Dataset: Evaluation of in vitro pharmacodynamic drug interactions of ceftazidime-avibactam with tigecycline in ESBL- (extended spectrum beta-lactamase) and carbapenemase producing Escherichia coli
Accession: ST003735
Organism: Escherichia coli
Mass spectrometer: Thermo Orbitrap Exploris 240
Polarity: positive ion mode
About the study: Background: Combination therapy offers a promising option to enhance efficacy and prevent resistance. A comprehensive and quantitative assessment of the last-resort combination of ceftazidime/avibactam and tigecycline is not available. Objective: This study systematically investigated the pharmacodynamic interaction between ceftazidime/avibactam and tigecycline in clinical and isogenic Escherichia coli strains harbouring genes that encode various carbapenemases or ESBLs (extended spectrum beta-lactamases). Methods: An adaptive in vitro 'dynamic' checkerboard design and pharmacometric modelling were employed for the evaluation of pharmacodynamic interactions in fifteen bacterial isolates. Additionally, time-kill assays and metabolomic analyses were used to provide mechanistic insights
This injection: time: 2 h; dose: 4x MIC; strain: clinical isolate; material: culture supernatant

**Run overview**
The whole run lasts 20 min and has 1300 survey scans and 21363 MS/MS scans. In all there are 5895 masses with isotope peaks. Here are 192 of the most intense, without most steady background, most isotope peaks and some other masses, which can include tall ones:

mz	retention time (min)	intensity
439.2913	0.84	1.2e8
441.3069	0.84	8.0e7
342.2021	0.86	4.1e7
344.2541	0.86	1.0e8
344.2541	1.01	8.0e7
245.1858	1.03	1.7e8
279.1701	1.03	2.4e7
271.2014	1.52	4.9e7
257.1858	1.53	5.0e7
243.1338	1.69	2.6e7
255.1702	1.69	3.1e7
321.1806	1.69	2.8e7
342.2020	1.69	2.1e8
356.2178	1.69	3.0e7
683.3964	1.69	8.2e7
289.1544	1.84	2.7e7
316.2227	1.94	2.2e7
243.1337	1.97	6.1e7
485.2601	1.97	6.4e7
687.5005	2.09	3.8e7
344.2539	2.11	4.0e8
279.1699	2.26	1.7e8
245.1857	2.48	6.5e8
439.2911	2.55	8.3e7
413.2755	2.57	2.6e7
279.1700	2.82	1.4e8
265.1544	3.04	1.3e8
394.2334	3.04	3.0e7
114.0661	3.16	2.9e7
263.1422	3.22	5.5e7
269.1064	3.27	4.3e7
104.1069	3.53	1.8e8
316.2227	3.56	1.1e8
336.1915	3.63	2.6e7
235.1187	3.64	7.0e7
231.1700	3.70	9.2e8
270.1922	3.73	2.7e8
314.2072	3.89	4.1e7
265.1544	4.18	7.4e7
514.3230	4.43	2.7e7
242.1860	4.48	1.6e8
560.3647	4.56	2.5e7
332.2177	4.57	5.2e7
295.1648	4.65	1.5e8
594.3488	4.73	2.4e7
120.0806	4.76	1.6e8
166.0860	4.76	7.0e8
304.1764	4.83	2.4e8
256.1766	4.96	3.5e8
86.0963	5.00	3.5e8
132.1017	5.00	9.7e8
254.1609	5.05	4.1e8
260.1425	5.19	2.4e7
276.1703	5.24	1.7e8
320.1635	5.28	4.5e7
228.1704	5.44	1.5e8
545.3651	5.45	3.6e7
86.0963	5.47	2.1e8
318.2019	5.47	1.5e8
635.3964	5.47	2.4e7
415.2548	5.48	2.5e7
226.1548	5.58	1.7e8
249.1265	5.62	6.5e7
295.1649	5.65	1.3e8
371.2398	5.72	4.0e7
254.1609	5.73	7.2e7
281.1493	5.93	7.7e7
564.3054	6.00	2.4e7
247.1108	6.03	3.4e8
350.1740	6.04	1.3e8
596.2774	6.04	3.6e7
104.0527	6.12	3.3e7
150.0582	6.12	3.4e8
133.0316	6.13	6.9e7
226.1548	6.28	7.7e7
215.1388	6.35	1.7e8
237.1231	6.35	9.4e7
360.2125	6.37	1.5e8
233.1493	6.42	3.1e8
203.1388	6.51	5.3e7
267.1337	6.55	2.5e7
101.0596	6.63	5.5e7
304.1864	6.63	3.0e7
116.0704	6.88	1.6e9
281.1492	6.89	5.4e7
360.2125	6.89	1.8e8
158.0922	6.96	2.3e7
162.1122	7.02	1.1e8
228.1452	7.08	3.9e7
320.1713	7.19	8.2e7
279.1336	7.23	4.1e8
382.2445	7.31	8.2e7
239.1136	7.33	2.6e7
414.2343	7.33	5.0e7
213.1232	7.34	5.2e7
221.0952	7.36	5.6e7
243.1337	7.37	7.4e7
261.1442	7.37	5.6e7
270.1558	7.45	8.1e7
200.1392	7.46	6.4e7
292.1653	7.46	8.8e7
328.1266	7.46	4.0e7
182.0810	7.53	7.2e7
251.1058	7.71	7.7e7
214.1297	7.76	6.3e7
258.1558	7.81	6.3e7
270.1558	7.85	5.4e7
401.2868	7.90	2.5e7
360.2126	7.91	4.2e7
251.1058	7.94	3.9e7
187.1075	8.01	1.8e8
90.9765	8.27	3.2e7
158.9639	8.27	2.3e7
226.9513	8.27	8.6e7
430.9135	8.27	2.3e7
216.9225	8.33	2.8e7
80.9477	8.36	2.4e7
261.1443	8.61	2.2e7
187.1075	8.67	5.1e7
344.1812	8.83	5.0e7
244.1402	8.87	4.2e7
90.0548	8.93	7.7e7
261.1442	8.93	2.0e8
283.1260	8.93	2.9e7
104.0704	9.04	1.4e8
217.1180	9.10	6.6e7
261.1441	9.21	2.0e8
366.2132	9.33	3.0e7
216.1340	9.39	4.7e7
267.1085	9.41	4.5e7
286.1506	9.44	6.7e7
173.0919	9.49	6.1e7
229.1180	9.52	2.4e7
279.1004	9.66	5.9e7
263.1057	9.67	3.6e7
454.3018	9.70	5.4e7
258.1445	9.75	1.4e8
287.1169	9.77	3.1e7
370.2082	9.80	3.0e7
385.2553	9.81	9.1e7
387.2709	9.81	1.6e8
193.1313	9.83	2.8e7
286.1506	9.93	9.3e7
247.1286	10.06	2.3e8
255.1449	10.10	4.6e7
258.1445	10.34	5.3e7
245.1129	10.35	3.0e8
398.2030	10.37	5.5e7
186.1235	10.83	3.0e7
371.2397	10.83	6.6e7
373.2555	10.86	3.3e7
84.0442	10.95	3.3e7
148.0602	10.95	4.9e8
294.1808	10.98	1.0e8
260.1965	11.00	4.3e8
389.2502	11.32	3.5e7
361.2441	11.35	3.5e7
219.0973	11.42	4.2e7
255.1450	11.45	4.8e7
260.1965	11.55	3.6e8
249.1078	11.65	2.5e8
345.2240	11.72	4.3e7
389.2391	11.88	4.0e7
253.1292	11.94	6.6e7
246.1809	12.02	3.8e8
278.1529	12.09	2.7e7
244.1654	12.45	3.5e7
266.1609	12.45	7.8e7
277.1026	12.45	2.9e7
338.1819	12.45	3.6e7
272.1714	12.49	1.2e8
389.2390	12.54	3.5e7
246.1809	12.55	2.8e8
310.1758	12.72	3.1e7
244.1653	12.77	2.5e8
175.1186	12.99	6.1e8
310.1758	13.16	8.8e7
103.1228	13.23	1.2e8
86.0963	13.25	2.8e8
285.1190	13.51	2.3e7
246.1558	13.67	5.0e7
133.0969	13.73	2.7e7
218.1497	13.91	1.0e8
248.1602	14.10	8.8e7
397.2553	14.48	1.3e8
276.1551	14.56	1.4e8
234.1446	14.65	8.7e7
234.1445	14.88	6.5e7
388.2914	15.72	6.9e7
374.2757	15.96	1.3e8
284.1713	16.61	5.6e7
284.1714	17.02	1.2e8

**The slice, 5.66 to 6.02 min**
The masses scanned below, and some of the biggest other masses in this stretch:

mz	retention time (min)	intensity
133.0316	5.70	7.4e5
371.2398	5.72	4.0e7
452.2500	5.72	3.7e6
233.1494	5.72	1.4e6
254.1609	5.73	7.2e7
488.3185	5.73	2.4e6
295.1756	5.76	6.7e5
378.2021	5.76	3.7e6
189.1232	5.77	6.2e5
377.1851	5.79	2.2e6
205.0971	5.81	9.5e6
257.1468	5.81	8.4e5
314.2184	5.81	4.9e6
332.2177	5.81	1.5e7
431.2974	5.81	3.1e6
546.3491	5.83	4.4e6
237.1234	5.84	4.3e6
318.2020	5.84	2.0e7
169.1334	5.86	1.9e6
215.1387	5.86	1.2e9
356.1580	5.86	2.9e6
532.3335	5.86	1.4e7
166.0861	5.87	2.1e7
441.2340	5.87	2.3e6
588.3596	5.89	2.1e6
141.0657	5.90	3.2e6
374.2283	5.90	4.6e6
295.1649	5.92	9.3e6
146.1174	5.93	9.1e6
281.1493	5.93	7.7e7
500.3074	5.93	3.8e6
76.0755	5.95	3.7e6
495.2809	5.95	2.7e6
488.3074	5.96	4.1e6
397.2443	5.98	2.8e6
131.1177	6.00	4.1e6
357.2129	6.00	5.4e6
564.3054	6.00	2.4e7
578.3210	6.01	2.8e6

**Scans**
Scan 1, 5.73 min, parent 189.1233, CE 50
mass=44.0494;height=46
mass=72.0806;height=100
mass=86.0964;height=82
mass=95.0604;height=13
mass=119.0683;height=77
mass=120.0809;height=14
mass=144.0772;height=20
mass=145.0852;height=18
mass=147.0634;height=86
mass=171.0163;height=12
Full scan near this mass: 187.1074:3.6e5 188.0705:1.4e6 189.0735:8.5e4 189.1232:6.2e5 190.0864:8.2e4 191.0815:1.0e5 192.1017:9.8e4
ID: Likely formula C8H16N2O3 ([M+H]+, ion C8H17N2O3+). Estimated probability 0.78. Likely class: Carboxylic acids and derivatives.
Peaks:
  145.0852 C7H13O3+
  95.0604 C5H7N2+
  86.0964 C5H12N+
  72.0806 C4H10N+
  44.0494 C2H6N+

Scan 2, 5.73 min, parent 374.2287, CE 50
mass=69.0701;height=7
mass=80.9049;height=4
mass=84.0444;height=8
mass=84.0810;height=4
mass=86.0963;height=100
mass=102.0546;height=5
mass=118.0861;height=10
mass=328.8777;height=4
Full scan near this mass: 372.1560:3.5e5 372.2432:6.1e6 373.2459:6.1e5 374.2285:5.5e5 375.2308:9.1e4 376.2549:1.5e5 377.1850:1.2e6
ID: Likely formula C17H31N3O6 ([M+H]+, ion C17H32N3O6+). Estimated probability 0.97.
Peaks:
  118.0861 C5H12NO2+
  102.0546 C4H8NO2+
  86.0963 C5H12N+
  84.0810 C5H10N+
  84.0444 C4H6NO+
  69.0701 C5H9+
Structure candidates for C17H31N3O6 [M+H]+, most likely first:
  20% Ile-Ile-Glu, CCC(C)C(N)C(=O)NC(C(=O)NC(CCC(=O)O)C(=O)O)C(C)CC
  4% Ile-Leu-Glu, CCC(C)C(N)C(=O)NC(CC(C)C)C(=O)NC(CCC(=O)O)C(=O)O
  76% none of these

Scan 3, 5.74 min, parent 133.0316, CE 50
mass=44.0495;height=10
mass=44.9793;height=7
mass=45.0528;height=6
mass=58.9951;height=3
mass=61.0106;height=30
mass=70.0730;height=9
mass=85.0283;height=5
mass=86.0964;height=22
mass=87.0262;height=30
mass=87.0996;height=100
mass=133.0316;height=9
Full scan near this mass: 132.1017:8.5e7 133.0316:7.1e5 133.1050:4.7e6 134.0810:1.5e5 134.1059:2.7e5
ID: Formula: undetermined. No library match. The spectrum may be mixed.

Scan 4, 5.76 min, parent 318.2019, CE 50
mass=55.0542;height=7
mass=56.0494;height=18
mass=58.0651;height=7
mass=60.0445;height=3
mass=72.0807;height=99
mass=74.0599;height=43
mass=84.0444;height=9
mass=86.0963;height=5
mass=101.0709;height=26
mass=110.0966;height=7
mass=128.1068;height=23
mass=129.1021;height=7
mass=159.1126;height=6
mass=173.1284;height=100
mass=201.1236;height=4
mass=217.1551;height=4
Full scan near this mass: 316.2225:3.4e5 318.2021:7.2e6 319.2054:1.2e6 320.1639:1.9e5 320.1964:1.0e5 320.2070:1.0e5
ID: [M+H]+ of C14H27N3O5; a weak lead is Thr-Val-Val, CC(C)C(NC(=O)C(NC(=O)C(N)C(C)O)C(C)C)C(=O)O or something close to it. Estimated probability 0.59. Likely class: Polypeptides.
Peaks:
  173.1284 C8H17N2O2+
  159.1126 C7H15N2O2+
  129.1021 C6H13N2O+
  128.1068 C7H14NO+
  110.0966 C7H12N+
  101.0709 C4H9N2O+
  86.0963 C5H12N+
  84.0444 C4H6NO+
  74.0599 C3H8NO+
  72.0807 C4H10N+
  58.0651 C3H8N+
  56.0494 C3H6N+
  55.0542 C4H7+

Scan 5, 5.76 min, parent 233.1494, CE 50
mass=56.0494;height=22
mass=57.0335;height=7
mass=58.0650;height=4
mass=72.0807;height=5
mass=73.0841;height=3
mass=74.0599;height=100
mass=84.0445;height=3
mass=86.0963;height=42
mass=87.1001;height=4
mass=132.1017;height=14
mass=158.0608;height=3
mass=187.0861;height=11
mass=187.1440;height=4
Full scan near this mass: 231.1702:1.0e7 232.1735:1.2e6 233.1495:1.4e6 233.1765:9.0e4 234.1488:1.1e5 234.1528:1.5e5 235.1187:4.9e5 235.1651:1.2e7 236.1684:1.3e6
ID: Likely formula C10H20N2O4 ([M+H]+, ion C10H21N2O4+). Estimated probability 0.98. Likely class: Carboxylic acids and derivatives.
Peaks:
  187.1440 C9H19N2O2+
  132.1017 C6H14NO2+
  86.0963 C5H12N+
  74.0599 C3H8NO+
  72.0807 C4H10N+
  58.0650 C3H8N+
  57.0335 C3H5O+
  56.0494 C3H6N+

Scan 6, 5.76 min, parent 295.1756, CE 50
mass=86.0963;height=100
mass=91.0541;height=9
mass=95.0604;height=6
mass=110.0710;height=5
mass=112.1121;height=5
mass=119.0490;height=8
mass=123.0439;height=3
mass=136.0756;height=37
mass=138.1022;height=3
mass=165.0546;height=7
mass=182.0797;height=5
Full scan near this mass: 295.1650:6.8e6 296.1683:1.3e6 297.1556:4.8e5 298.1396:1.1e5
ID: By mass alone: 136.0756 C8H10NO+, 110.0710 C5H8N3+, 95.0604 C5H7N2+, 91.0541 C7H7+, 86.0963 C5H12N+. Often a marker: 136.0756 (tyrosine immonium), 86.0963 (leucine or isoleucine immonium); isomers are possible. Candidate ion formulas, none certain: C14H23N4O3+, score 0.40. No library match. The spectrum may be mixed.

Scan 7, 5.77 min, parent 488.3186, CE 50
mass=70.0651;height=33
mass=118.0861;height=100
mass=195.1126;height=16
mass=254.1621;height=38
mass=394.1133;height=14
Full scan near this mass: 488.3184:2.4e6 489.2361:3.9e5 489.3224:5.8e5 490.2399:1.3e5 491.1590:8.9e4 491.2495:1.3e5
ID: By mass alone: 118.0861 C5H12NO2+, 70.0651 C4H8N+. Often a marker: 70.0651 (proline immonium); isomers are possible. Formula: undetermined. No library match.

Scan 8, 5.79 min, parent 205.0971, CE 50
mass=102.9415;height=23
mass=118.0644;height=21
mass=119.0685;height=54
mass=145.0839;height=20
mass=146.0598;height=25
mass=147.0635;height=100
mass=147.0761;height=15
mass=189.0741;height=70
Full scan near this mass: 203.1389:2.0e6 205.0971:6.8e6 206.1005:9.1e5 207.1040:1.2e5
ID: Composition C11H13N2O2+; not identified further. Some main peaks are unassigned, so the spectrum may be mixed.

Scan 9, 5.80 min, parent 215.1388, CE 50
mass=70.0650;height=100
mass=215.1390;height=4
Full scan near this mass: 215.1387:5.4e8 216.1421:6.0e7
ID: [M+H]+ of C10H18N2O3; probably H-Pro-Val-OH, CC(C)C(NC(=O)C1CCCN1)C(=O)O or a near isomer. Estimated probability 0.78. Likely class: Carboxylic acids and derivatives.
Peaks:
  215.1390 C10H19N2O3+ precursor
  70.0650 C4H8N+

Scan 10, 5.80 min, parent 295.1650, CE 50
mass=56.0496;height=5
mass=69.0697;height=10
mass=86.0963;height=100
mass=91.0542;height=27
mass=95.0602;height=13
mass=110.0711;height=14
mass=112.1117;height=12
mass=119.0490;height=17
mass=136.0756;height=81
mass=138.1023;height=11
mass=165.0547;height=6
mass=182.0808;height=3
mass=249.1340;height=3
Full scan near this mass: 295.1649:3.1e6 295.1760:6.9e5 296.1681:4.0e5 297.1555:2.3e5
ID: [M+H]+ of C15H22N2O4; a weak lead is H-Tyr-Ile-OH, CCC(C)C(NC(=O)C(N)Cc1ccc(O)cc1)C(=O)O or something close to it. Estimated probability 0.61. Likely class: Carboxylic acids and derivatives.
Peaks:
  165.0547 C9H9O3+
  136.0756 C8H10NO+
  119.0490 C8H7O+
  112.1117 C7H14N+
  95.0602 C5H7N2+
  91.0542 C7H7+
  86.0963 C5H12N+
  69.0697 C5H9+
  56.0496 C3H6N+
Structure candidates for C15H22N2O4 [M+H]+, most likely first:
  25% H-Tyr-Ile-OH, CCC(C)C(NC(=O)C(N)Cc1ccc(O)cc1)C(=O)O
  7% H-Tyr-Leu-OH, CC(C)CC(NC(=O)C(N)Cc1ccc(O)cc1)C(=O)O
  68% none of these

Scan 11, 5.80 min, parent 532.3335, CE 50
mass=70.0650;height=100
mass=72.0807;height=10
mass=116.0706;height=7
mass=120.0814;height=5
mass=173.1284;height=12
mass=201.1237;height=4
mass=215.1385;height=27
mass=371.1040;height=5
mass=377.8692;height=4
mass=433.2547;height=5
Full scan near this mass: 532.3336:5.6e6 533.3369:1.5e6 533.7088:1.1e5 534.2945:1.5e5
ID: By mass alone: 173.1284 C8H17N2O2+, 116.0706 C5H10NO2+, 72.0807 C4H10N+, 70.0650 C4H8N+. Often a marker: 70.0650 (proline immonium); isomers are possible. Candidate ion formulas, none certain: C24H46N5O8+, score 0.30. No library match.

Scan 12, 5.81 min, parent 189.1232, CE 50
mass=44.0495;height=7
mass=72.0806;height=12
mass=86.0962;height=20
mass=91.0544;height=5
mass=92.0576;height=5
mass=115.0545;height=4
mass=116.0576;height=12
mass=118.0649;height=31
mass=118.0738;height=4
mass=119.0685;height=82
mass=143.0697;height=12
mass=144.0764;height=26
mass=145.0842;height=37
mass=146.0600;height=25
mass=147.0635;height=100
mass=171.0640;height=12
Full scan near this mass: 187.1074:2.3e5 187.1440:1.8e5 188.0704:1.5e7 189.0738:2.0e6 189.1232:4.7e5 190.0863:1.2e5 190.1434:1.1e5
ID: Composition C8H17N2O3+; not identified further. Some main peaks are unassigned, so the spectrum may be mixed. The spectrum may be mixed.

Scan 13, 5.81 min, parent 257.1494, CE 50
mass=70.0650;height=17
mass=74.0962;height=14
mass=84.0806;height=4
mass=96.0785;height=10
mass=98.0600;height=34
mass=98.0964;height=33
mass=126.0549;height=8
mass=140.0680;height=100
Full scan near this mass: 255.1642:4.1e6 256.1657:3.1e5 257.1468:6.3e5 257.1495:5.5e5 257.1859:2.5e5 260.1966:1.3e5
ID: Composition C12H21N2O4+; not identified further. A better scan would help confirm this. Some main peaks are unassigned, so the spectrum may be mixed. The spectrum may be mixed.

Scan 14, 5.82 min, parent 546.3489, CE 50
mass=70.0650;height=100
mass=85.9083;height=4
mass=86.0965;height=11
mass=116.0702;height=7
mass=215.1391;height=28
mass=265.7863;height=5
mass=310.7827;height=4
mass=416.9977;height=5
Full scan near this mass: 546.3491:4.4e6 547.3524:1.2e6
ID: By mass alone: 116.0702 C5H10NO2+, 86.0965 C5H12N+, 70.0650 C4H8N+. Often a marker: 70.0650 (proline immonium); isomers are possible. Formula: undetermined. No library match.

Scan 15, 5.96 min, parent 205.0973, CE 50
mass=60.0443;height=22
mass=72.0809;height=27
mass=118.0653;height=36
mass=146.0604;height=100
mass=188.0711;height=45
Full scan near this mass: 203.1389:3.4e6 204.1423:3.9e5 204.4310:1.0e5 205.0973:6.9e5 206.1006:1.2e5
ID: Likely formula C11H12N2O2 ([M+H]+, ion C11H13N2O2+). Estimated probability 0.92.
Peaks:
  188.0711 C11H10NO2+
  146.0604 C9H8NO+
  118.0653 C8H8N+
  60.0443 C2H6NO+
Structure candidates for C11H12N2O2 [M+H]+, most likely first:
  20% Tryptophan, NC(Cc1c[nH]c2ccccc12)C(=O)O
  80% none of these

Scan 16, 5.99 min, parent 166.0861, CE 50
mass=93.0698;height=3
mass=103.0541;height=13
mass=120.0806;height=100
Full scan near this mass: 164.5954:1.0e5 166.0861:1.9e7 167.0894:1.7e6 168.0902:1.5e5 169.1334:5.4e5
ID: Level 2: Phenylalanine | C9H11NO2 | [M+H]+ | NC(Cc1ccccc1)C(=O)O.
Peaks:
  120.0806 C8H10N+
  103.0541 C8H7+
  93.0698 C7H9+

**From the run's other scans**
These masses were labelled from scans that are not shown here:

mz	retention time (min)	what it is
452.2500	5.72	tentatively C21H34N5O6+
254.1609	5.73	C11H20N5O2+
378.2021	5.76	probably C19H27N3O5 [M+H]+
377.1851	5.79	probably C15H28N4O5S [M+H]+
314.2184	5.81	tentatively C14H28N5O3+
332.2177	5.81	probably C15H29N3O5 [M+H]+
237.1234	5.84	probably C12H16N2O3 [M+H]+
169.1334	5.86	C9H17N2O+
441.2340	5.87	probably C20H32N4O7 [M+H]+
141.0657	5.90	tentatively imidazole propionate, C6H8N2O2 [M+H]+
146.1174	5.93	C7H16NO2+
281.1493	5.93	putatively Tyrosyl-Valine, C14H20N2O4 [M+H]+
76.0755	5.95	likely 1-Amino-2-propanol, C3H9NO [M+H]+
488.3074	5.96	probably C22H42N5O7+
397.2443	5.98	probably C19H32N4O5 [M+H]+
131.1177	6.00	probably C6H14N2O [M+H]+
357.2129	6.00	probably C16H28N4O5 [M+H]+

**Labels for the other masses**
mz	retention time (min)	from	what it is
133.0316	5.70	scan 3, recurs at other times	unassigned (perhaps background, or a peak's tail)
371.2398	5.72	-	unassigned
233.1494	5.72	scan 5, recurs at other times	probably C10H20N2O4 [M+H]+ (perhaps background, or a peak's tail)
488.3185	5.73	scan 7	unassigned
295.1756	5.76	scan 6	unassigned
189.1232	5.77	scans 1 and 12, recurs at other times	probably C8H16N2O3 [M+H]+ (perhaps background, or a peak's tail)
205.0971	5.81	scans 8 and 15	probably C11H12N2O2 [M+H]+
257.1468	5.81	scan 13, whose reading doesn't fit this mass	unassigned
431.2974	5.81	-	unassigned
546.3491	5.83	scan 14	unassigned
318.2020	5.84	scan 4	tentatively Thr-Val-Val or an isomer, C14H27N3O5 [M+H]+
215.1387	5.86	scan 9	likely H-Pro-Val-OH or an isomer, C10H18N2O3 [M+H]+
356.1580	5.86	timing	probably [M+K]+ of the molecule that gives 318.2020 (tentatively Thr-Val-Val or an isomer)
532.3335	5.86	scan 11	unassigned
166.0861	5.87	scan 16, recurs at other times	putatively Phenylalanine, C9H11NO2 [M+H]+ (perhaps background, or a peak's tail)
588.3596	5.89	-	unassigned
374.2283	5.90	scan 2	probably C17H31N3O6 [M+H]+
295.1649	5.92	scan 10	tentatively H-Tyr-Ile-OH or an isomer, C15H22N2O4 [M+H]+
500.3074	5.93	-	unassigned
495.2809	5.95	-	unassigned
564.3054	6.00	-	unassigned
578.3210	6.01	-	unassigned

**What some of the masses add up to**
- At 5.84 min, 2 masses probably come from one molecule, tentatively Thr-Val-Val or an isomer (C14H27N3O5): 318.2020 [M+H]+ and 356.1580 [M+K]+.